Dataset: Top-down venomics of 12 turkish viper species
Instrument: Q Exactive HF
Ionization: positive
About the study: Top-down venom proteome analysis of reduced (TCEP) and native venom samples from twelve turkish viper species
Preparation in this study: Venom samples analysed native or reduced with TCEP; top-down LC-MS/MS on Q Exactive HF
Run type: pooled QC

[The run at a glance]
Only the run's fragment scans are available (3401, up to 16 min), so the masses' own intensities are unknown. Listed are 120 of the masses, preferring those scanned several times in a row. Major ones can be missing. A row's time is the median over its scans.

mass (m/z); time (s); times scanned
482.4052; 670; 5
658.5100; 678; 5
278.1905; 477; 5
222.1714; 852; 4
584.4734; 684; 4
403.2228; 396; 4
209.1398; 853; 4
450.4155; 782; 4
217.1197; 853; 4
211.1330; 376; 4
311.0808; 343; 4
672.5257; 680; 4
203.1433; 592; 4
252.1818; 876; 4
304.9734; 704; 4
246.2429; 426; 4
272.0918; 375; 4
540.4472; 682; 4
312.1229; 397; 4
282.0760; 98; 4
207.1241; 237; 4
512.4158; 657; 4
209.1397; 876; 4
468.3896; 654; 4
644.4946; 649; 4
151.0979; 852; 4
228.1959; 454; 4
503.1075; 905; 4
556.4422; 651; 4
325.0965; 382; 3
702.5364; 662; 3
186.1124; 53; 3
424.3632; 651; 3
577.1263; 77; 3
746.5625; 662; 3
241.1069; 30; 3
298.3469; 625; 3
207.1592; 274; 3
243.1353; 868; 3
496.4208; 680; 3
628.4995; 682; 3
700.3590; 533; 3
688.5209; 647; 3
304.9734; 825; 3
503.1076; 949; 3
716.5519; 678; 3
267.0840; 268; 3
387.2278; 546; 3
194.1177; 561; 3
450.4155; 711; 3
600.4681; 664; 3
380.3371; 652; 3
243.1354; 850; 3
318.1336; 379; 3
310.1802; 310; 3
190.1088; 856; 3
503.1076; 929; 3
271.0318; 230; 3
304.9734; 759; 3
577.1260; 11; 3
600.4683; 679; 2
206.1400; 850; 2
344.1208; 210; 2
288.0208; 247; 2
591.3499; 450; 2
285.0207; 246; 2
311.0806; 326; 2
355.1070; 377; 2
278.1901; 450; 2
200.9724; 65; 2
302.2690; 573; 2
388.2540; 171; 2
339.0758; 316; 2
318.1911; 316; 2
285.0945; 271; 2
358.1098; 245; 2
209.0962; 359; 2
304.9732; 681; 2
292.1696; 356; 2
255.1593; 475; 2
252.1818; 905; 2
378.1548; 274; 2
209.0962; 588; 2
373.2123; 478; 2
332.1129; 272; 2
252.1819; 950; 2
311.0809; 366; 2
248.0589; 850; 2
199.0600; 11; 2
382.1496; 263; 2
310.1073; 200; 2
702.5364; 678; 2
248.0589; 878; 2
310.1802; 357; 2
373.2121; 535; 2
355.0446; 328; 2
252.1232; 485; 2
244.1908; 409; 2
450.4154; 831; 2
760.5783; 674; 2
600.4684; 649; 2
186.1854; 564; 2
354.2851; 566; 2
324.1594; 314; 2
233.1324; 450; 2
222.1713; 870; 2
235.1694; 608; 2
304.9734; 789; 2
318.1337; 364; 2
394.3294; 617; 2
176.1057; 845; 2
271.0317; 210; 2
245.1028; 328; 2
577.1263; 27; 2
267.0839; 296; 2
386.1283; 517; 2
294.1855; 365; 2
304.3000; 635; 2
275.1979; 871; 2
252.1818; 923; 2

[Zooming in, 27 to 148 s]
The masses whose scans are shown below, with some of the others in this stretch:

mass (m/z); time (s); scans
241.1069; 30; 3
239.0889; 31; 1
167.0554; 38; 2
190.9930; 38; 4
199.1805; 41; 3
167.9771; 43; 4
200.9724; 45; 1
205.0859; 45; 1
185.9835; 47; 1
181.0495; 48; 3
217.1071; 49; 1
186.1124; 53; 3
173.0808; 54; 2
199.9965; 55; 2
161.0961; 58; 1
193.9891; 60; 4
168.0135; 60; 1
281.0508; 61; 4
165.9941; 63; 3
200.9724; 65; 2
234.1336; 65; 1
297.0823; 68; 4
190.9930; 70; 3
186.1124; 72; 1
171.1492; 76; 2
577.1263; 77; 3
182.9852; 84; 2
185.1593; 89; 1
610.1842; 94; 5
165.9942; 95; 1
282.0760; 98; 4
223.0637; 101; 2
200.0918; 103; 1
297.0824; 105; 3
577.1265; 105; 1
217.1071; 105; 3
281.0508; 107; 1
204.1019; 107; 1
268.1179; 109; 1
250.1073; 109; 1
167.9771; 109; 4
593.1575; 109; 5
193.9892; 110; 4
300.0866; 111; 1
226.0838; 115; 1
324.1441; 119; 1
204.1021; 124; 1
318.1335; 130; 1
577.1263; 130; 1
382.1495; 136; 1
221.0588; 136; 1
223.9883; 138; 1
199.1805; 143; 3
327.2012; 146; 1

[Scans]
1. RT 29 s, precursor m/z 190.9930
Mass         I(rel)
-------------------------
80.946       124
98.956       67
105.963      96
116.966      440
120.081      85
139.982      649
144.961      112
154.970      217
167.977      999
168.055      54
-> Likely inorganic or metal-containing ion. Estimated probability 0.80.

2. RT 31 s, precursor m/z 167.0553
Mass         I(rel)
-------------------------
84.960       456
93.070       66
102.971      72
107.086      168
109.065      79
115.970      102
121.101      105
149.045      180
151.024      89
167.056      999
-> Best ion formula, uncertain: C5H11O6+. The call may need more than this one scan.

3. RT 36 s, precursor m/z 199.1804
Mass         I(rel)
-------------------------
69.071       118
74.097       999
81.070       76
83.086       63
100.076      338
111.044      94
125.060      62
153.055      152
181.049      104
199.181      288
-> Likely formula C11H22N2O ([M+H]+, ion C11H23N2O+). Estimated probability 0.89. Likely class: Organic carbonic acids and derivatives.
Candidates for C11H22N2O [M+H]+, with the chance of each:
3-cyclohexyl-1,1-diethylurea, CCN(CC)C(=O)NC1CCCCC1, p=0.20
none of these, p=0.80
Fragment ions:
199.181: C11H23N2O+ (precursor)
100.076: C5H10NO+ (loss of C6H13N)
83.086: C6H11+
81.070: C6H9+
74.097: C4H12N+
69.071: C5H9+

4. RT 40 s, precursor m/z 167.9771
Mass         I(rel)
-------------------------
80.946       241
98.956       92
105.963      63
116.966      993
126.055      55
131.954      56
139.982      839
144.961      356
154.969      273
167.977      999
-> Likely inorganic or metal-containing ion. Estimated probability 0.80.

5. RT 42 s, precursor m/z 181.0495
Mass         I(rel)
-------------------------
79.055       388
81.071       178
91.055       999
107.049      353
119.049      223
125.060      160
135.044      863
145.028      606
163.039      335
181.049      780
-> Ion formula C9H9O4+; adduct and structure open. Estimated probability 1.00.
Fragment ions:
181.049: C9H9O4+ (precursor)
163.039: C9H7O3+ (loss of H2O)
145.028: C9H5O2+ (loss of 2 H2O)
135.044: C8H7O2+ (loss of CH2O2)
125.060: C7H9O2+ (loss of C2O2)
119.049: C8H7O+ (loss of CH2O3)
107.049: C7H7O+ (loss of C2H2O3)
91.055: C7H7+ (loss of C2H2O4)
81.071: C6H9+ (loss of C3O4)
79.055: C6H7+

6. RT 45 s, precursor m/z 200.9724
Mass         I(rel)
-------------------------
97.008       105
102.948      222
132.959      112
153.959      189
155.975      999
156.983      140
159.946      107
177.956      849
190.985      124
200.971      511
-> Likely inorganic or metal-containing ion. Estimated probability 0.80.

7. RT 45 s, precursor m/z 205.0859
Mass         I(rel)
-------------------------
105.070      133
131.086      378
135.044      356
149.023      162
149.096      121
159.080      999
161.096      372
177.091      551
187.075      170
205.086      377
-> Ion formula C12H13O3+; adduct and structure open. Estimated probability 1.00.
Fragment ions:
205.086: C12H13O3+ (precursor)
187.075: C12H11O2+ (loss of H2O)
177.091: C11H13O2+ (loss of CO)
161.096: C11H13O+ (loss of CO2)
159.080: C11H11O+ (loss of CH2O2)
149.096: C10H13O+ (loss of C2O2)
149.023: C8H5O3+ (loss of C4H8)
135.044: C8H7O2+ (loss of C4H6O)
131.086: C10H11+ (loss of C2H2O3)
105.070: C8H9+

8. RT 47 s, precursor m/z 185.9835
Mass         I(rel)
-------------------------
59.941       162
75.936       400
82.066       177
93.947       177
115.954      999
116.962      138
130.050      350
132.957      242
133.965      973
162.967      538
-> Likely inorganic or metal-containing ion. Estimated probability 0.80.

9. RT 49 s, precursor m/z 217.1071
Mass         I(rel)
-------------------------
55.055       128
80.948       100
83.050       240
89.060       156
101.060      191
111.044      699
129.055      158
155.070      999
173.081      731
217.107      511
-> [M+H]+ of C10H16O5; best candidate, uncertain: Lactone G (AA-DEG), O=C1CCCCC(=O)OCCOCCO1. Estimated probability 0.62.
Candidates for C10H16O5 [M+H]+, with the chance of each:
Lactone G (AA-DEG), O=C1CCCCC(=O)OCCOCCO1, p=0.62
none of these, p=0.38
Fragment ions:
217.107: C10H17O5+ (precursor)
173.081: C8H13O4+ (loss of C2H4O)
155.070: C8H11O3+ (loss of C2H6O2)
129.055: C6H9O3+ (loss of C4H8O2)
111.044: C6H7O2+
101.060: C5H9O2+
89.060: C4H9O2+
83.050: C5H7O+
55.055: C4H7+

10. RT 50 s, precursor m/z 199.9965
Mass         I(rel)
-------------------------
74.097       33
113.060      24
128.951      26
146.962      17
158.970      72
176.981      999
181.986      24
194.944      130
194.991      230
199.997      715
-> Likely inorganic or metal-containing ion. Estimated probability 0.80.

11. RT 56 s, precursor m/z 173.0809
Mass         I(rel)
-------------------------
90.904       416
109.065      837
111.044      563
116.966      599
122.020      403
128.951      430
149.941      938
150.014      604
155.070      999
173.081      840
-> Ion formula C8H13O4+; adduct and structure open. May be an in-source fragment. Much of the strong signal is not assigned to this ion.

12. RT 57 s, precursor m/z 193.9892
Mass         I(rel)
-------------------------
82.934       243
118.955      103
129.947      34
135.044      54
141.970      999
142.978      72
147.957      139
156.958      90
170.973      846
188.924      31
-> Likely inorganic or metal-containing ion. Estimated probability 0.80.

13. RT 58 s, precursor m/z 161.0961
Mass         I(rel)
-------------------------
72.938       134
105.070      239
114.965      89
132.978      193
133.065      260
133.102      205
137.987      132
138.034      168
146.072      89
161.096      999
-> Ion formula C11H13O+; adduct and structure open.

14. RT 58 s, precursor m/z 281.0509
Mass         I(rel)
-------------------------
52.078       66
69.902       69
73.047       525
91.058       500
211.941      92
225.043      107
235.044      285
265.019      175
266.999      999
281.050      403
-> Likely siloxane background ion. Estimated probability 0.95.

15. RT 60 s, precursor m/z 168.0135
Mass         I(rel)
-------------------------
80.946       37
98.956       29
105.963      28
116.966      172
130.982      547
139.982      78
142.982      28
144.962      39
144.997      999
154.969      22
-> Likely inorganic or metal-containing ion. Estimated probability 0.80.

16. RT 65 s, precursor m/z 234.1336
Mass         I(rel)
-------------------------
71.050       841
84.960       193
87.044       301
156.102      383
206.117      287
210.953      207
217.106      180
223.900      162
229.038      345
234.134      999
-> Best ion formula, uncertain: C10H20NO5+. Estimated probability 0.85.
Fragment ions:
234.134: C10H20NO5+ (precursor)
156.102: C8H14NO2+ (loss of C2H6O3)
87.044: C4H7O2+
71.050: C4H7O+

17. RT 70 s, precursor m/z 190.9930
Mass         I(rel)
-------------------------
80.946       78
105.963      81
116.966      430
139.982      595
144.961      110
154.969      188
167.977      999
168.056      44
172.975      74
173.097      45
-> Likely inorganic or metal-containing ion. Estimated probability 0.80.

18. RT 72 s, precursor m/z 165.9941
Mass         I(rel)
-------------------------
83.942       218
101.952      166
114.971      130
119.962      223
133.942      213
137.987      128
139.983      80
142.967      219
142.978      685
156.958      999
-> Likely inorganic or metal-containing ion. Estimated probability 0.80.

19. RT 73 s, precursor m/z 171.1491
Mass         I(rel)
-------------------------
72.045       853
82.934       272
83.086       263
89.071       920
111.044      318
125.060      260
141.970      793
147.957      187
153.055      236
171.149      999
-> Likely formula C9H18N2O ([M+H]+, ion C9H19N2O+).

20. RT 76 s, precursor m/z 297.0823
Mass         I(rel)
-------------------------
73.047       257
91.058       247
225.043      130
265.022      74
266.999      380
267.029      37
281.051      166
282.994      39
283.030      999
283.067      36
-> Reads as iron adduct ion (FeC10H25O4S+). Estimated probability 0.68.

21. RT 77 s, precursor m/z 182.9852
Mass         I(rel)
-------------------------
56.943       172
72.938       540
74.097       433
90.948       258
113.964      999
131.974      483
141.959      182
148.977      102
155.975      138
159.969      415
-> Likely inorganic or metal-containing ion. Estimated probability 0.80.

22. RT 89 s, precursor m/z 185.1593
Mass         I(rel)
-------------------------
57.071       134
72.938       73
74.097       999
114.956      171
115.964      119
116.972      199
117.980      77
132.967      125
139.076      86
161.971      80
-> No confident formula. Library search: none.

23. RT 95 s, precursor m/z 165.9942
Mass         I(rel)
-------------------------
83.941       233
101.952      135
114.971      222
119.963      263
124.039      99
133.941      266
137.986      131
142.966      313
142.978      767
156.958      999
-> Likely inorganic or metal-containing ion. Estimated probability 0.80.

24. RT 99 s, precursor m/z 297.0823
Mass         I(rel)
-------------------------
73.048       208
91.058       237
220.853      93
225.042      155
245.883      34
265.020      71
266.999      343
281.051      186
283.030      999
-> Reads as iron adduct ion (FeC10H25O4S+). Estimated probability 0.68.

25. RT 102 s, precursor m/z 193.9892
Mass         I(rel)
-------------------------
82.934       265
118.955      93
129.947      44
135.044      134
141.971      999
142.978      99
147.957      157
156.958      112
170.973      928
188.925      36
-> Likely inorganic or metal-containing ion. Estimated probability 0.80.

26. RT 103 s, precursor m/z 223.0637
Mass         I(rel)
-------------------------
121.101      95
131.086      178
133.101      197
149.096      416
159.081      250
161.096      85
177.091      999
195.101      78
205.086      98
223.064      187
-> Small ions: 131.086 C10H11+. No confident formula. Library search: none.

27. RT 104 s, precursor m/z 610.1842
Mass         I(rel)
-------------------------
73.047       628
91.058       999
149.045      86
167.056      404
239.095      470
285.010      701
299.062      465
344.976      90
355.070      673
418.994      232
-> Likely siloxane background ion. Estimated probability 0.95.

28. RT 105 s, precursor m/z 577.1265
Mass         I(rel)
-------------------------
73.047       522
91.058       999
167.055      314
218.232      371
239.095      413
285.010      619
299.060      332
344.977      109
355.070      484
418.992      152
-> Likely siloxane background ion. Estimated probability 0.95.

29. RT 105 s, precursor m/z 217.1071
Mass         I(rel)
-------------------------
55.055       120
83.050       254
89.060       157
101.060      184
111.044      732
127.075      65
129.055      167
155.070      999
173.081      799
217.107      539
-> [M+H]+ of C10H16O5; best candidate, uncertain: Lactone G (AA-DEG), O=C1CCCCC(=O)OCCOCCO1. Estimated probability 0.62.
Candidates for C10H16O5 [M+H]+, with the chance of each:
Lactone G (AA-DEG), O=C1CCCCC(=O)OCCOCCO1, p=0.62
none of these, p=0.38
Fragment ions:
217.107: C10H17O5+ (precursor)
173.081: C8H13O4+ (loss of C2H4O)
155.070: C8H11O3+ (loss of C2H6O2)
129.055: C6H9O3+ (loss of C4H8O2)
127.075: C7H11O2+ (loss of C3H6O3)
111.044: C6H7O2+
101.060: C5H9O2+
89.060: C4H9O2+
83.050: C5H7O+
55.055: C4H7+

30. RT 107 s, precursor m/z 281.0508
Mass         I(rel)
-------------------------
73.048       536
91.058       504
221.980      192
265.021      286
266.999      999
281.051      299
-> Likely siloxane background ion. Estimated probability 0.95.

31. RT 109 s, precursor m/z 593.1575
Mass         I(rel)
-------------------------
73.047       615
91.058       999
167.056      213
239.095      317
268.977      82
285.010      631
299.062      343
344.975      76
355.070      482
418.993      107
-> Likely siloxane background ion. Estimated probability 0.95.

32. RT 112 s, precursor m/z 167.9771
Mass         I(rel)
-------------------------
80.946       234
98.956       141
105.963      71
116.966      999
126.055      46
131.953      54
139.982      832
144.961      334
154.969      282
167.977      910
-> Likely inorganic or metal-containing ion. Estimated probability 0.80.

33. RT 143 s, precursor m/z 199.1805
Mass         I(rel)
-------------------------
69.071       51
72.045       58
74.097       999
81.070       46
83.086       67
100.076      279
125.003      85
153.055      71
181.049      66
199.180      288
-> Likely formula C11H22N2O ([M+H]+, ion C11H23N2O+). Estimated probability 0.95. Likely class: Organic carbonic acids and derivatives.
Candidates for C11H22N2O [M+H]+, with the chance of each:
3-cyclohexyl-1,1-diethylurea, CCN(CC)C(=O)NC1CCCCC1, p=0.45
none of these, p=0.55
Fragment ions:
199.180: C11H23N2O+ (precursor)
100.076: C5H10NO+ (loss of C6H13N)
83.086: C6H11+
81.070: C6H9+
74.097: C4H12N+
72.045: C3H6NO+
69.071: C5H9+

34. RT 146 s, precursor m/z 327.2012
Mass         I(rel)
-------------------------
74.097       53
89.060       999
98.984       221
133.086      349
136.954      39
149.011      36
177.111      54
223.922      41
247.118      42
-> heptaethylene glycol, OCCOCCOCCOCCOCCOCCOCCO; C14H30O8, [M+H]+. No standard was run. Estimated probability 0.96. Likely class: Organooxygen compounds.
Candidates for C14H30O8 [M+H]+, with the chance of each:
heptaethylene glycol, OCCOCCOCCOCCOCCOCCOCCO, p=0.96
none of these, p=0.04
Fragment ions:
247.118: C11H19O6+
133.086: C6H13O3+ (*CCOCCOCCO)
89.060: C4H9O2+ (*CCOCCO)

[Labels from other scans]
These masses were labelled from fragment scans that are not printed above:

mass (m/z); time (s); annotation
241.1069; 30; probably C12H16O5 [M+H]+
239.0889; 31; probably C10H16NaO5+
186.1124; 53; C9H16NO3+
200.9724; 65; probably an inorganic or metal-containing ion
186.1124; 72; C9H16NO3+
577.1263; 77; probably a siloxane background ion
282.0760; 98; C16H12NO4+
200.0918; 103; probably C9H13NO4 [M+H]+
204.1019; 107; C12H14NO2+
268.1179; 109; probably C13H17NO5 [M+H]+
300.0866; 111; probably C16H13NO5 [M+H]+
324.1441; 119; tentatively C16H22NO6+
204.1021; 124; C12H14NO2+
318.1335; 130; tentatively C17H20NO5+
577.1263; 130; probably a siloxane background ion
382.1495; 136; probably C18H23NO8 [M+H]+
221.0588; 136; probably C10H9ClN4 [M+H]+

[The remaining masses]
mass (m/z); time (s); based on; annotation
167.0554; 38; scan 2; tentatively C5H11O6+
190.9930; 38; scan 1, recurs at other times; probably an inorganic or metal-containing ion (perhaps background, or a peak's tail)
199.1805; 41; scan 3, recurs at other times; probably C11H22N2O [M+H]+ (perhaps background, or a peak's tail)
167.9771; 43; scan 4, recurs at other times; probably an inorganic or metal-containing ion (perhaps background, or a peak's tail)
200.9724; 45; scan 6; probably an inorganic or metal-containing ion
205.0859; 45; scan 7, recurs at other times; C12H13O3+ (perhaps background, or a peak's tail)
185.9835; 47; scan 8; probably an inorganic or metal-containing ion
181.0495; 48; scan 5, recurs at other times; C9H9O4+ (perhaps background, or a peak's tail)
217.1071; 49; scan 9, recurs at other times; tentatively Lactone G (AA-DEG), C10H16O5 [M+H]+, usually a lab contaminant (perhaps background, or a peak's tail)
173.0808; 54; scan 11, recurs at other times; probably C8H13O4+ (the spectrum may be mixed) (perhaps background, or a peak's tail)
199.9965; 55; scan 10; probably an inorganic or metal-containing ion
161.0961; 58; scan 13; probably C11H13O+
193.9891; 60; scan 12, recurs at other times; probably an inorganic or metal-containing ion (perhaps background, or a peak's tail)
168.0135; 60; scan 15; probably an inorganic or metal-containing ion
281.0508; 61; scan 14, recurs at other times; probably a siloxane background ion (perhaps background, or a peak's tail)
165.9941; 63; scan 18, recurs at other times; probably an inorganic or metal-containing ion (perhaps background, or a peak's tail)
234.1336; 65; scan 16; tentatively C10H20NO5+
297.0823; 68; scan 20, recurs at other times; probably an iron adduct ion (perhaps background, or a peak's tail)
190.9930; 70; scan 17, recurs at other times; probably an inorganic or metal-containing ion (perhaps background, or a peak's tail)
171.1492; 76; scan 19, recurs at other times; probably C9H18N2O [M+H]+ (perhaps background, or a peak's tail)
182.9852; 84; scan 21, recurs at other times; probably an inorganic or metal-containing ion (perhaps background, or a peak's tail)
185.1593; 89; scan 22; not assigned
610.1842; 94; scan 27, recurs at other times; probably a siloxane background ion (perhaps background, or a peak's tail)
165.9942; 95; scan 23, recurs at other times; probably an inorganic or metal-containing ion (perhaps background, or a peak's tail)
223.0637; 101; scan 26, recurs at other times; not assigned (perhaps background, or a peak's tail)
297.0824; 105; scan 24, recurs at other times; probably an iron adduct ion (perhaps background, or a peak's tail)
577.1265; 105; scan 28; probably a siloxane background ion
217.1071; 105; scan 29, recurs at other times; tentatively Lactone G (AA-DEG), C10H16O5 [M+H]+, usually a lab contaminant (perhaps background, or a peak's tail)
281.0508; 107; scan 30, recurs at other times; probably a siloxane background ion (perhaps background, or a peak's tail)
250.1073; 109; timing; probably [M+H-H2O]+ of the molecule that gives 268.1179 (C13H17NO5)
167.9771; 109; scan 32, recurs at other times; probably an inorganic or metal-containing ion (perhaps background, or a peak's tail)
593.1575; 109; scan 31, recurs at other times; probably a siloxane background ion (perhaps background, or a peak's tail)
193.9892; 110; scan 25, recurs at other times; probably an inorganic or metal-containing ion (perhaps background, or a peak's tail)
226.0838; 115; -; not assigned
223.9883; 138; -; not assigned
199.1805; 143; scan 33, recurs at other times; probably C11H22N2O [M+H]+ (perhaps background, or a peak's tail)
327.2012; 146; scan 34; heptaethylene glycol, C14H30O8 [M+H]+, usually a lab contaminant

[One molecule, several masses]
- At 109 s, 2 masses probably come from one molecule, C13H17NO5: 268.1179 [M+H]+ and 250.1073 [M+H-H2O]+.